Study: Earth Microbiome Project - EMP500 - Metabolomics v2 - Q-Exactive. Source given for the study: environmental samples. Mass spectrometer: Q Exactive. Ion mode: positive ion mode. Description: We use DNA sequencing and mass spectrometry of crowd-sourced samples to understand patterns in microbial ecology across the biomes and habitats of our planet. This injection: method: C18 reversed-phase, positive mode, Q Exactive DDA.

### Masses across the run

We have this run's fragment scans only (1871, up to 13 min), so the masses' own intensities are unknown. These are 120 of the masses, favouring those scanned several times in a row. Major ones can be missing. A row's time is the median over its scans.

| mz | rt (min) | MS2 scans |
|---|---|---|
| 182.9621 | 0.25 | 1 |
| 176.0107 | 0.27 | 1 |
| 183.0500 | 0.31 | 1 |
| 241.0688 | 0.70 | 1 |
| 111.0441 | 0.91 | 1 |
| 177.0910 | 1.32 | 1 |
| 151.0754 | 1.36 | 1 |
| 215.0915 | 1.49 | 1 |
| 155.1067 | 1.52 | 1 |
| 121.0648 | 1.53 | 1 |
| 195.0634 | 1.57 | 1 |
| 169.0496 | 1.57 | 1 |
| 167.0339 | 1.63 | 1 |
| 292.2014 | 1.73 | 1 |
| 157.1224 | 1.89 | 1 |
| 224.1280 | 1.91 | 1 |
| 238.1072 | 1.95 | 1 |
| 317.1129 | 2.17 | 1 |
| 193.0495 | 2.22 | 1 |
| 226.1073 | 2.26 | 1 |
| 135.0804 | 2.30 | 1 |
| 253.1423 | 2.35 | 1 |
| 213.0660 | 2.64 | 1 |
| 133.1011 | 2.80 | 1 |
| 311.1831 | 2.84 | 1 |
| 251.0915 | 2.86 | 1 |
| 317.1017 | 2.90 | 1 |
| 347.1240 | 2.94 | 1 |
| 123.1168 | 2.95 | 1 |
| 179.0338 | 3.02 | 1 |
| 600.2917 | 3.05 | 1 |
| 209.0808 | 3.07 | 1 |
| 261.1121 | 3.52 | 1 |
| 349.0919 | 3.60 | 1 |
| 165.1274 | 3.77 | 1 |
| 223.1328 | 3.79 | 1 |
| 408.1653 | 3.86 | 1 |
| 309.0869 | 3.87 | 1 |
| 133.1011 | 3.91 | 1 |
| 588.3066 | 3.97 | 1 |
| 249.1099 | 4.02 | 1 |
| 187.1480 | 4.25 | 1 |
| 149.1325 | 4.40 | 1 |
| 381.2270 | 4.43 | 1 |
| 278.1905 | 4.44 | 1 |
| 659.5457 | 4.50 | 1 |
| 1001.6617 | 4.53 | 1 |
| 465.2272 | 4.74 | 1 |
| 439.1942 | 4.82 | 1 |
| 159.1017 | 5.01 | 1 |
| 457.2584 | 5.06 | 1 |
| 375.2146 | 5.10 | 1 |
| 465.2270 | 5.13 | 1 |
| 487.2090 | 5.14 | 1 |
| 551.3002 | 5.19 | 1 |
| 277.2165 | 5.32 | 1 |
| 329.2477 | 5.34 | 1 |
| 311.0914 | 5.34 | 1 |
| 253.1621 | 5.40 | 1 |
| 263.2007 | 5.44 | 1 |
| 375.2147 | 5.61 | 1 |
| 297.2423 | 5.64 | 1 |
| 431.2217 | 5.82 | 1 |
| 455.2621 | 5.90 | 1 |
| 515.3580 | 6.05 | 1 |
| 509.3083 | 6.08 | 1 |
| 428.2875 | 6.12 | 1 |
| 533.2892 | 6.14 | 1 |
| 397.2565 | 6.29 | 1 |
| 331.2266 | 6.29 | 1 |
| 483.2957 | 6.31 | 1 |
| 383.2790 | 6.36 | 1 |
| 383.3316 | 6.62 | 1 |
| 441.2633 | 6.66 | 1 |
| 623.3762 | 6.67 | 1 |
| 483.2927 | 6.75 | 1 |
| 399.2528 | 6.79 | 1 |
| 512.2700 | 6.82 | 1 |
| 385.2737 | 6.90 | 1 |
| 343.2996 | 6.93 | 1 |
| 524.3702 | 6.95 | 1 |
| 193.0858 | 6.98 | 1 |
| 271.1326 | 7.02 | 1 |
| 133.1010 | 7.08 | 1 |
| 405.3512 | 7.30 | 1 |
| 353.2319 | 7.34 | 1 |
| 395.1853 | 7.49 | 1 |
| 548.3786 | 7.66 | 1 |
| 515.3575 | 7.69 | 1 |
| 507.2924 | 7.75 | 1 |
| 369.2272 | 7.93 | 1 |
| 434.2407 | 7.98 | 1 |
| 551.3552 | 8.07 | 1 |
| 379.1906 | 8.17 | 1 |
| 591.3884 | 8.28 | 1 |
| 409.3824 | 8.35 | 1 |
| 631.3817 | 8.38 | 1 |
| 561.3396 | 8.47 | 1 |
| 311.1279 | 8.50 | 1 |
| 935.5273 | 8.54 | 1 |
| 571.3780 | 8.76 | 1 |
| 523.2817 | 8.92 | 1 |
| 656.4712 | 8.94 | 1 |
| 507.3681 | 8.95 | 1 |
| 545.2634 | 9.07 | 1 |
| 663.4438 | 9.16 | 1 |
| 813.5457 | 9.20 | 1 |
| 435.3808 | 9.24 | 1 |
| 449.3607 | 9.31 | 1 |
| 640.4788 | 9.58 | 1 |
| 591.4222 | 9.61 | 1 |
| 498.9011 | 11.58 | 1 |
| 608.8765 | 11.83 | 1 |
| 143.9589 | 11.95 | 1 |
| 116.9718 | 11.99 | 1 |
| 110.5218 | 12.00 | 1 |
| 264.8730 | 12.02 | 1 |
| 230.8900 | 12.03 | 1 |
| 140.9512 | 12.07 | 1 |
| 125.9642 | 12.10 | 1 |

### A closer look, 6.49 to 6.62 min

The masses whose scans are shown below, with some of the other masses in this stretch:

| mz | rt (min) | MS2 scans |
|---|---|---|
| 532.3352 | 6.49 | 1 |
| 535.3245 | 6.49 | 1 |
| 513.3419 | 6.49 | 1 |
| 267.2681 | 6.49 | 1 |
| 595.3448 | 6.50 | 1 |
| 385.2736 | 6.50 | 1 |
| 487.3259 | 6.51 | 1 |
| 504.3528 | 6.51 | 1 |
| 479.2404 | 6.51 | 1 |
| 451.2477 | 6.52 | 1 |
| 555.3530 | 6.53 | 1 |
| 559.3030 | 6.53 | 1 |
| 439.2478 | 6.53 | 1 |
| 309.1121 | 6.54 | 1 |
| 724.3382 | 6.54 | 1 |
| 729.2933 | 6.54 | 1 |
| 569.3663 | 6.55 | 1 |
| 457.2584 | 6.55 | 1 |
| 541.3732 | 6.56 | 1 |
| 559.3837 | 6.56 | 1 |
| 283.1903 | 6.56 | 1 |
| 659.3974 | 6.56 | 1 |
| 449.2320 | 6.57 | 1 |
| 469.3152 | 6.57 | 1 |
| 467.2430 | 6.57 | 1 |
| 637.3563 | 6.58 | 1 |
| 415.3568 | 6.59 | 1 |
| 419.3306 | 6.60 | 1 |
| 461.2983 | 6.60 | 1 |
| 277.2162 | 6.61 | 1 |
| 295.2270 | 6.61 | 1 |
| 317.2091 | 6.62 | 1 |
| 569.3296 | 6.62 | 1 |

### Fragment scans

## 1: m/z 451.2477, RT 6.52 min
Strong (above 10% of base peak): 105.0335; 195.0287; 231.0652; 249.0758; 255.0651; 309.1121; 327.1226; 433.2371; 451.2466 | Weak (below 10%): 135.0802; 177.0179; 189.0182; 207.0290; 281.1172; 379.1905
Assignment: Composition C28H35O5+; not identified further. Confidence 1.00. Class: Benzene and substituted derivatives.
Peaks: m/z 105.0335 C7H5O+ | m/z 195.0287 C9H7O5+ | m/z 231.0652 C13H11O4+ | m/z 249.0758 C13H13O5+ | m/z 255.0651 C15H11O4+ (loss of C13H24O) | m/z 309.1121 C19H17O4+ (loss of C9H18O) | m/z 327.1226 C19H19O5+ (loss of C9H16) | m/z 379.1905 C24H27O4+ (loss of C4H8O) | m/z 433.2371 C28H33O4+ (loss of H2O) | m/z 451.2466 C28H35O5+ (precursor)

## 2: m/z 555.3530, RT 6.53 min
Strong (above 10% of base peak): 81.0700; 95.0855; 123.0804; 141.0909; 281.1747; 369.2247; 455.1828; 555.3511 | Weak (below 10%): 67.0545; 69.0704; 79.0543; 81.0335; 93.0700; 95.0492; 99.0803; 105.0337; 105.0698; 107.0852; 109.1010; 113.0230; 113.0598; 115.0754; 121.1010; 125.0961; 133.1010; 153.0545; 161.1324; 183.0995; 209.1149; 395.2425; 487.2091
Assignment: Ion formula probably C30H51O9+. Confidence 0.63.
Peaks: m/z 67.0545 C5H7+ | m/z 81.0335 C5H5O+ | m/z 81.0700 C6H9+ | m/z 95.0855 C7H11+ | m/z 99.0803 C6H11O+ | m/z 115.0754 C6H11O2+ | m/z 123.0804 C8H11O+ | m/z 141.0909 C8H13O2+ | m/z 153.0545 C8H9O3+ | m/z 281.1747 C16H25O4+ | m/z 395.2425 C22H35O6+ (loss of C8H16O3) | m/z 555.3511 C30H51O9+ (precursor)
Chance of each structure for C30H50O9 [M+H]+: CCC(O)C(C)C1OC1CC(C)(O)C=CC=C(C)C1OC(=O)CC(O)CCC(C)(O)C(OC(C)=O)CCC1C (0.10) | CCC(O)C(C)(O)C1OC1CC(C)C=CC=C(C)C1OC(=O)CC(O)CCC(C)(O)C(OC(C)=O)CCC1C (0.09) | CCC(O)C(C)C(O)C(O)CC(C)C=CC=C(C)C1OC(=O)CC(O)CCC(C)(O)C(OC(C)=O)C=CC1C (0.08) | something else (0.73)

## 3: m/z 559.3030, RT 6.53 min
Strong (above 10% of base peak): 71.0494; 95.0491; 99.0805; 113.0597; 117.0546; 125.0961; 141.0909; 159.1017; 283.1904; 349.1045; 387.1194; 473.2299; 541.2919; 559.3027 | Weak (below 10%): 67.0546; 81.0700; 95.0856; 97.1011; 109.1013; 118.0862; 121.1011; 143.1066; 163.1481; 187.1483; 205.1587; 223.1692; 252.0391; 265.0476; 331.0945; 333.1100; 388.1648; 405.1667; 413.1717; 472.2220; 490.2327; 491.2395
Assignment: Formula candidates: C28H48O9P+ 0.74; C33H44NaO6+ 0.17. If C28H48O9P+: assigned ions: 541.2919 C28H46O8P+, 491.2395 C23H40O9P+, 473.2299 C23H38O8P+, 413.1717 C20H30O7P+, 405.1667 C18H30O8P+, 387.1194 C17H24O8P+, 349.1045 C14H22O8P+, 333.1100 C14H22O7P+, 331.0945 C14H20O7P+, 283.1904 C16H27O4+, 265.0476 C9H14O7P+, 187.1483 C14H19+, 163.1481 C12H19+, 159.1017 C8H15O3+, 143.1066 C8H15O2+, 141.0909 C8H13O2+, 125.0961 C8H13O+, 117.0546 C5H9O3+, 113.0597 C6H9O2+, 109.1013 C8H13+, 99.0805 C6H11O+, 97.1011 C7H13+, 95.0856 C7H11+, 95.0491 C6H7O+, 81.0700 C6H9+, 71.0494 C4H7O+, 67.0546 C5H7+. Losses from the precursor: H2O to 541.2919.

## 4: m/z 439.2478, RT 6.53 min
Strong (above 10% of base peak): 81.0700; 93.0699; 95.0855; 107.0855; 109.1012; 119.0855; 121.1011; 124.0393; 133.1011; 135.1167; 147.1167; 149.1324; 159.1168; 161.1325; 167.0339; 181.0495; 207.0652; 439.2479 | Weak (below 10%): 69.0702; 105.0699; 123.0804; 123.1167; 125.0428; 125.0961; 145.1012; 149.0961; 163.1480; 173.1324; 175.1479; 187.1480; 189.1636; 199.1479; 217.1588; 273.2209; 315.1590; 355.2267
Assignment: Composition C27H35O5+; not identified further. This ion alone may not settle the call. Confidence 0.95.
Peaks: m/z 69.0702 C5H9+ | m/z 81.0700 C6H9+ | m/z 93.0699 C7H9+ | m/z 95.0855 C7H11+ | m/z 105.0699 C8H9+ | m/z 107.0855 C8H11+ | m/z 109.1012 C8H13+ | m/z 119.0855 C9H11+ | m/z 123.0804 C8H11O+ | m/z 123.1167 C9H15+ | m/z 125.0961 C8H13O+ | m/z 133.1011 C10H13+ | m/z 135.1167 C10H15+ | m/z 145.1012 C11H13+ | m/z 147.1167 C11H15+ | m/z 149.0961 C10H13O+ | m/z 149.1324 C11H17+ | m/z 159.1168 C12H15+ | m/z 161.1325 C12H17+ | m/z 163.1480 C12H19+ | m/z 167.0339 C8H7O4+ | m/z 173.1324 C13H17+ | m/z 175.1479 C13H19+ | m/z 181.0495 C9H9O4+ | m/z 187.1480 C14H19+ | m/z 189.1636 C14H21+ | m/z 199.1479 C15H19+ | m/z 207.0652 C11H11O4+ | m/z 217.1588 C15H21O+ | m/z 273.2209 C19H29O+ (loss of C8H6O4) | m/z 315.1590 C19H23O4+ (loss of C8H12O) | m/z 355.2267 C23H31O3+ (loss of C4H4O2) | m/z 439.2479 C27H35O5+ (precursor)

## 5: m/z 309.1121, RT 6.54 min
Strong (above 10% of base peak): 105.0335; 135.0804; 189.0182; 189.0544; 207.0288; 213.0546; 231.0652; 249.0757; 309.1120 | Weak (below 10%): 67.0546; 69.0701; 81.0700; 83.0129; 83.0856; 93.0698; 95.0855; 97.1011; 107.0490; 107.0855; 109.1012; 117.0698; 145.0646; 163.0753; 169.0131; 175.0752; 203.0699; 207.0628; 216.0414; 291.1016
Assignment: C19H17O4+; most likely C19H16O4 as [M+H]+. No structure assigned. Confidence 0.98.
Peaks: m/z 81.0700 C6H9+ | m/z 95.0855 C7H11+ | m/z 105.0335 C7H5O+ | m/z 117.0698 C9H9+ (loss of C10H8O4) | m/z 135.0804 C9H11O+ (loss of C10H6O3) | m/z 163.0753 C10H11O2+ (loss of C9H6O2) | m/z 189.0544 C11H9O3+ (loss of C8H8O) | m/z 213.0546 C13H9O3+ (loss of C6H8O) | m/z 231.0652 C13H11O4+ (loss of C6H6) | m/z 291.1016 C19H15O3+ (loss of H2O) | m/z 309.1120 C19H17O4+ (precursor)

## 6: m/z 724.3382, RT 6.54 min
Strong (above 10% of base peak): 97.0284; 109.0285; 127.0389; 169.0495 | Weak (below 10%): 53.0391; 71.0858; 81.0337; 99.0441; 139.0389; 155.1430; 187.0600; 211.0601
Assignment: C32H54NO17+; most likely C32H50O17 as [M+NH4]+. No structure assigned. Confidence 0.98.
Peaks: m/z 53.0391 C4H5+ | m/z 81.0337 C5H5O+ | m/z 97.0284 C5H5O2+ | m/z 109.0285 C6H5O2+ | m/z 127.0389 C6H7O3+ | m/z 139.0389 C7H7O3+ | m/z 169.0495 C8H9O4+ | m/z 187.0600 C8H11O5+

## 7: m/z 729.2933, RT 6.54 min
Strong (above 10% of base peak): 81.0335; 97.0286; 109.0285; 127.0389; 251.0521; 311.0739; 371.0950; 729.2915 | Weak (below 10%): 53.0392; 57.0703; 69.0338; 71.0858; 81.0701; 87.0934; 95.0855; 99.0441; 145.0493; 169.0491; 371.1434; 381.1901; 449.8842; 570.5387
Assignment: Comes out with scan 6, and together they fit one molecule, C32H50O17, as [M+NH4]+ there and [M+Na]+ here. The ion is then C32H50NaO17+.
Peaks: m/z 53.0392 C4H5+ | m/z 57.0703 C4H9+ | m/z 69.0338 C4H5O+ | m/z 71.0858 C5H11+ | m/z 81.0335 C5H5O+ | m/z 81.0701 C6H9+ | m/z 95.0855 C7H11+ | m/z 97.0286 C5H5O2+ | m/z 99.0441 C5H7O2+ | m/z 109.0285 C6H5O2+ | m/z 127.0389 C6H7O3+ | m/z 145.0493 C6H9O4+ | m/z 169.0491 C8H9O4+ | m/z 251.0521 C10H12NaO6+ | m/z 311.0739 C12H16NaO8+ | m/z 371.0950 C14H20NaO10+ | m/z 371.1434 C28H19O+ | m/z 381.1901 C20H29O7+ | m/z 729.2915 C32H50NaO17+ (precursor)

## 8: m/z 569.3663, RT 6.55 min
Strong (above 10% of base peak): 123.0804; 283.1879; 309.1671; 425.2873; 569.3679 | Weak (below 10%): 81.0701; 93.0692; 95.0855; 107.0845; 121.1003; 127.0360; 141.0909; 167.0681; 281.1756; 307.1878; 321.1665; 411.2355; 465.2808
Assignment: Formula candidates: C29H54NaO9+ 0.18. Low-mass fragments fit 141.0909 C8H13O2+, 123.0804 C8H11O+, 95.0855 C7H11+, 81.0701 C6H9+.

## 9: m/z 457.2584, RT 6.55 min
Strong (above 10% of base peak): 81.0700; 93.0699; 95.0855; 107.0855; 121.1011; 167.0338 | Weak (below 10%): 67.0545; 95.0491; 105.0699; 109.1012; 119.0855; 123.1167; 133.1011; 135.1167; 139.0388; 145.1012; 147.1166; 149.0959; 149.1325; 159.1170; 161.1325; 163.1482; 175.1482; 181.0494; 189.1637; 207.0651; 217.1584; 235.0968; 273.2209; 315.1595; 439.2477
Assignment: Composition C27H37O6+; not identified further. Confidence 1.00. Class: Prenol lipids.
Peaks: m/z 81.0700 C6H9+ | m/z 93.0699 C7H9+ | m/z 95.0855 C7H11+ | m/z 105.0699 C8H9+ | m/z 107.0855 C8H11+ | m/z 109.1012 C8H13+ | m/z 119.0855 C9H11+ | m/z 123.1167 C9H15+ | m/z 133.1011 C10H13+ | m/z 135.1167 C10H15+ | m/z 147.1166 C11H15+ | m/z 149.1325 C11H17+ | m/z 161.1325 C12H17+ | m/z 167.0338 C8H7O4+ | m/z 181.0494 C9H9O4+ | m/z 189.1637 C14H21+ | m/z 207.0651 C11H11O4+ | m/z 235.0968 C13H15O4+

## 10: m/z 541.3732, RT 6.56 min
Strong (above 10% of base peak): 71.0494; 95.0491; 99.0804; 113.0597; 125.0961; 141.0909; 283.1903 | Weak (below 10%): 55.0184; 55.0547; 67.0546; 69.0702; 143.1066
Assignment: Ion formula probably C30H53O8+. Confidence 0.76.
Peaks: m/z 67.0546 C5H7+ | m/z 71.0494 C4H7O+ | m/z 95.0491 C6H7O+ | m/z 99.0804 C6H11O+ | m/z 113.0597 C6H9O2+ | m/z 125.0961 C8H13O+ | m/z 141.0909 C8H13O2+ | m/z 283.1903 C16H27O4+
Chance of each structure for C30H52O8 [M+H]+: CCC1OC(=O)C(C)C(O)C(C)C(OC2OC(C)CC(C)C2C)C(C)(C)CC(C)C(=O)C(C)=CC1(O)CO (0.10) | something else (0.90)

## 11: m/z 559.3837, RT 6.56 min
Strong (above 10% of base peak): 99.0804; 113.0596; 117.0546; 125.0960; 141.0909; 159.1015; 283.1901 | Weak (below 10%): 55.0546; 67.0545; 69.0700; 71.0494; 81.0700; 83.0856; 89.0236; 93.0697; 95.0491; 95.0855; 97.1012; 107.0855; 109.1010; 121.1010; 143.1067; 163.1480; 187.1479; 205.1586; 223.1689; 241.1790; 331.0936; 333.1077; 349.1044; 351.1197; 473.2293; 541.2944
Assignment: Ion formula probably C30H55O9+. This ion alone may not settle the call. Confidence 0.51.
Peaks: m/z 67.0545 C5H7+ | m/z 71.0494 C4H7O+ | m/z 81.0700 C6H9+ | m/z 95.0491 C6H7O+ | m/z 95.0855 C7H11+ | m/z 97.1012 C7H13+ | m/z 99.0804 C6H11O+ | m/z 113.0596 C6H9O2+ | m/z 117.0546 C5H9O3+ | m/z 125.0960 C8H13O+ | m/z 141.0909 C8H13O2+ | m/z 143.1067 C8H15O2+ | m/z 159.1015 C8H15O3+ | m/z 163.1480 C12H19+ | m/z 187.1479 C14H19+ | m/z 223.1689 C14H23O2+ | m/z 283.1901 C16H27O4+

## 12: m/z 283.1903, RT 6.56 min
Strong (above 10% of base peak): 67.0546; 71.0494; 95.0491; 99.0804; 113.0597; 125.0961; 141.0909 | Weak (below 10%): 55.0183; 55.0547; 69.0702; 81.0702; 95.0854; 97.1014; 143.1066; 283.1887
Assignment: Ion formula probably C16H27O4+. Confidence 0.70.
Peaks: m/z 55.0183 C3H3O+ | m/z 55.0547 C4H7+ | m/z 67.0546 C5H7+ | m/z 69.0702 C5H9+ | m/z 71.0494 C4H7O+ | m/z 95.0491 C6H7O+ (loss of C10H20O3) | m/z 99.0804 C6H11O+ (loss of C10H16O3) | m/z 113.0597 C6H9O2+ (loss of C10H18O2) | m/z 125.0961 C8H13O+ (loss of C8H14O3) | m/z 141.0909 C8H13O2+ (loss of C8H14O2) | m/z 283.1887 C16H27O4+ (precursor)

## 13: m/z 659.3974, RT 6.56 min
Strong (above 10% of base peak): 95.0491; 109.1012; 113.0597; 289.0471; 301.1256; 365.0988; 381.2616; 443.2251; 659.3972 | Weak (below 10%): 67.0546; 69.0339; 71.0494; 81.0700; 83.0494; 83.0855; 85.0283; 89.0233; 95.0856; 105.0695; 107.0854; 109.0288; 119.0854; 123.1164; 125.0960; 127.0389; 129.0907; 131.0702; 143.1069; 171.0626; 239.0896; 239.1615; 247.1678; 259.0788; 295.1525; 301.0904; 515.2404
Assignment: Formula candidates: C32H60NaO12+ 0.18. Low-mass fragments fit 131.0702 C6H11O3+, 129.0907 C7H13O2+, 127.0389 C6H7O3+, 125.0960 C8H13O+, 113.0597 C6H9O2+, 109.1012 C8H13+, 107.0854 C8H11+, 95.0856 C7H11+, 95.0491 C6H7O+, 81.0700 C6H9+, 71.0494 C4H7O+.

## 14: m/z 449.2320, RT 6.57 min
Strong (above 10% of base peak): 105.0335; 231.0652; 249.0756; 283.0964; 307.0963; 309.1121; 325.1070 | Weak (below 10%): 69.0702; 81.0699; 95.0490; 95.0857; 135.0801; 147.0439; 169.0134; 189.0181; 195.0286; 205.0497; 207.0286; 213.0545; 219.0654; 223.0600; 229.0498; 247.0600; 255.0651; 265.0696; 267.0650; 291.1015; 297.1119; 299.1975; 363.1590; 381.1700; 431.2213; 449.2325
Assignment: Composition C28H33O5+; not identified further. Confidence 0.99. Class: Benzene and substituted derivatives.
Peaks: m/z 69.0702 C5H9+ | m/z 105.0335 C7H5O+ | m/z 205.0497 C11H9O4+ | m/z 219.0654 C12H11O4+ | m/z 229.0498 C13H9O4+ | m/z 231.0652 C13H11O4+ | m/z 247.0600 C13H11O5+ | m/z 249.0756 C13H13O5+ | m/z 267.0650 C16H11O4+ (loss of C12H22O) | m/z 283.0964 C17H15O4+ (loss of C11H18O) | m/z 297.1119 C18H17O4+ (loss of C10H16O) | m/z 307.0963 C19H15O4+ (loss of C9H18O) | m/z 309.1121 C19H17O4+ (loss of C9H16O) | m/z 325.1070 C19H17O5+ (loss of C9H16) | m/z 363.1590 C23H23O4+ (loss of C5H10O) | m/z 381.1700 C23H25O5+ (loss of C5H8) | m/z 431.2213 C28H31O4+ (loss of H2O) | m/z 449.2325 C28H33O5+ (precursor)

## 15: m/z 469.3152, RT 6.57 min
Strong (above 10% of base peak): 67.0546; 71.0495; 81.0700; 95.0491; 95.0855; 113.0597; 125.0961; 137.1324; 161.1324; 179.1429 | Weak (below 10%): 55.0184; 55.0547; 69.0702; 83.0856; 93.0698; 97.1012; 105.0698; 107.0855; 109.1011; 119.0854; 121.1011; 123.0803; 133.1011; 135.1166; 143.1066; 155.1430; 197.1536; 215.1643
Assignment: Formula candidates: C26H45O7+ 0.78. If C26H45O7+: assigned ions: 197.1536 C12H21O2+, 179.1429 C12H19O+, 161.1324 C12H17+, 155.1430 C10H19O+, 143.1066 C8H15O2+, 137.1324 C10H17+, 133.1011 C10H13+, 125.0961 C8H13O+, 119.0854 C9H11+, 113.0597 C6H9O2+, 97.1012 C7H13+, 95.0855 C7H11+, 95.0491 C6H7O+, 83.0856 C6H11+, 81.0700 C6H9+, 71.0495 C4H7O+, 67.0546 C5H7+, 55.0547 C4H7+.

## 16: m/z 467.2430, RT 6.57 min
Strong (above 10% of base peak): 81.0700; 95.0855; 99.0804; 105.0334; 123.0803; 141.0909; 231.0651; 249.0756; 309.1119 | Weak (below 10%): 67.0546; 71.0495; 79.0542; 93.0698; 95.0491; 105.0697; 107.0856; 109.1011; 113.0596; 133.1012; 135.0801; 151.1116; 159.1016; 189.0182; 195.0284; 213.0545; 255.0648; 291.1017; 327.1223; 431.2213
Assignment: Composition C28H35O6+; not identified further. Confidence 0.98. Class: Benzene and substituted derivatives.
Peaks: m/z 67.0546 C5H7+ | m/z 81.0700 C6H9+ | m/z 95.0491 C6H7O+ | m/z 95.0855 C7H11+ | m/z 99.0804 C6H11O+ | m/z 105.0334 C7H5O+ | m/z 113.0596 C6H9O2+ | m/z 123.0803 C8H11O+ | m/z 133.1012 C10H13+ | m/z 141.0909 C8H13O2+ | m/z 159.1016 C8H15O3+ | m/z 231.0651 C13H11O4+ | m/z 249.0756 C13H13O5+ | m/z 309.1119 C19H17O4+ (loss of C9H18O2) | m/z 327.1223 C19H19O5+ (loss of C9H16O)

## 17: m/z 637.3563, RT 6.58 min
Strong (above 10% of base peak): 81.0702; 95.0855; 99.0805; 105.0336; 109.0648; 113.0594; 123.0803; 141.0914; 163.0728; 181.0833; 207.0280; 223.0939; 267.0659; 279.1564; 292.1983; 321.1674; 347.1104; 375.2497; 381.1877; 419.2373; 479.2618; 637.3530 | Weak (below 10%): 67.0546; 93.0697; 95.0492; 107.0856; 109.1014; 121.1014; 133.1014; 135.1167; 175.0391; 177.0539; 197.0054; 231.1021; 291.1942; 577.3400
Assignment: Low-mass fragments fit 141.0914 C8H13O2+, 135.1167 C10H15+, 133.1014 C10H13+, 123.0803 C8H11O+, 113.0594 C6H9O2+, 109.1014 C8H13+, 109.0648 C7H9O+, 107.0856 C8H11+, 99.0805 C6H11O+, 95.0855 C7H11+, 95.0492 C6H7O+, 93.0697 C7H9+, 81.0702 C6H9+, 67.0546 C5H7+.

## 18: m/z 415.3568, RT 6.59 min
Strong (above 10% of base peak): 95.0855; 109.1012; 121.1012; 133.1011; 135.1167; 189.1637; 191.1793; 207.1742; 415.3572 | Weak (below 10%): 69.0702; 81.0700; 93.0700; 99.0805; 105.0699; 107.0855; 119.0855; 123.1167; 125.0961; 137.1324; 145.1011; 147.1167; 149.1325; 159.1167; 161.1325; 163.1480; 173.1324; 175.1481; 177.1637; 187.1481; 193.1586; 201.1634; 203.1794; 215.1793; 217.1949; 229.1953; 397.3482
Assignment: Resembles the [M+H-H2O]+ spectrum of Panaxadiol (CC1(C)CCCC(C)(C2CCC3(C)C2C(O)CC2C4(C)CCC(O)C(C)(C)C4CCC23C)O1, m/z 443.3884); the precursor differs by -C2H4. That gives C28H47O2+. The formula is firmer than the structure.
Peaks: m/z 69.0702 C5H9+ | m/z 81.0700 C6H9+ | m/z 93.0700 C7H9+ | m/z 95.0855 C7H11+ | m/z 99.0805 C6H11O+ | m/z 105.0699 C8H9+ | m/z 107.0855 C8H11+ | m/z 109.1012 C8H13+ | m/z 119.0855 C9H11+ | m/z 123.1167 C9H15+ | m/z 133.1011 C10H13+ | m/z 135.1167 C10H15+ | m/z 137.1324 C10H17+ | m/z 145.1011 C11H13+ | m/z 147.1167 C11H15+ | m/z 149.1325 C11H17+ | m/z 159.1167 C12H15+ | m/z 161.1325 C12H17+ | m/z 163.1480 C12H19+ | m/z 173.1324 C13H17+ | m/z 175.1481 C13H19+ | m/z 177.1637 C13H21+ | m/z 187.1481 C14H19+ | m/z 189.1637 C14H21+ | m/z 191.1793 C14H23+ | m/z 193.1586 C13H21O+ | m/z 201.1634 C15H21+ | m/z 203.1794 C15H23+ | m/z 207.1742 C14H23O+ | m/z 215.1793 C16H23+ | m/z 217.1949 C16H25+ (loss of C12H22O2) | m/z 229.1953 C17H25+ (loss of C11H22O2) | m/z 415.3572 C28H47O2+ (precursor)

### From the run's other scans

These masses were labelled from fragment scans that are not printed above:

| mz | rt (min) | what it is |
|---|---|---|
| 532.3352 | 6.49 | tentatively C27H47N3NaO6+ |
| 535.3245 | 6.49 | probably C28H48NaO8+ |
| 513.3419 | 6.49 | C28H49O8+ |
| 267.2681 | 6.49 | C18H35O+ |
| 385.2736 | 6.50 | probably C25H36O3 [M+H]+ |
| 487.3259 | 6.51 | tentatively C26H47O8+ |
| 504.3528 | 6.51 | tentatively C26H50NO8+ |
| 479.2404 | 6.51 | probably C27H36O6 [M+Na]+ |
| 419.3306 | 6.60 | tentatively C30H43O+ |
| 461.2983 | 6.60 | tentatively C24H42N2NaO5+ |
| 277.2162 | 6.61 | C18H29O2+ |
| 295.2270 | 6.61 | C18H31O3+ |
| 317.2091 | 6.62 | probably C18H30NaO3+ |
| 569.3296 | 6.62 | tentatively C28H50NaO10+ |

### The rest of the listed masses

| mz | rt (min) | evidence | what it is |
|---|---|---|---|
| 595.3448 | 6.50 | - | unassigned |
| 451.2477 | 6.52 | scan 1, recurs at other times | C28H35O5+ (perhaps background, or a peak's tail) |
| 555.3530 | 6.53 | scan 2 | tentatively C30H51O9+ |
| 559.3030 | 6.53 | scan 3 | unassigned |
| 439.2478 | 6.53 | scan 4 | probably C27H35O5+ |
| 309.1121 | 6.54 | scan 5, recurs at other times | probably C19H16O4 [M+H]+ (perhaps background, or a peak's tail) |
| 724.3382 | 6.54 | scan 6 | probably C32H50O17 [M+NH4]+ |
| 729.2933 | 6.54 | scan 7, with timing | probably [M+Na]+ of the molecule that gives 724.3382 (C32H50O17) |
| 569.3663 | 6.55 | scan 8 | unassigned |
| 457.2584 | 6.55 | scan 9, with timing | probably [M+H]+ of the molecule that gives 479.2404 (C27H36O6) |
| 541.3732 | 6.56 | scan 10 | tentatively C30H53O8+ |
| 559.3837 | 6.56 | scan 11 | tentatively C30H55O9+ |
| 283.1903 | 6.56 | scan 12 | tentatively C16H27O4+ |
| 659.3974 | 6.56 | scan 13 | unassigned |
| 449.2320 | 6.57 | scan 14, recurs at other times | C28H33O5+ (perhaps background, or a peak's tail) |
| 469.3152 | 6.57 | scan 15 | unassigned |
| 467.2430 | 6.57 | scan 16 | C28H35O6+ |
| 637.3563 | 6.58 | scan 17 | unassigned |
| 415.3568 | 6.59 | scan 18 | C28H47O2+ |

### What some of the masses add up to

- At 6.51 min, 2 masses probably come from one molecule, C27H36O6: 479.2404 [M+Na]+ and 457.2584 [M+H]+.
- At 6.54 min, 2 masses probably come from one molecule, C32H50O17: 724.3382 [M+NH4]+ and 729.2933 [M+Na]+.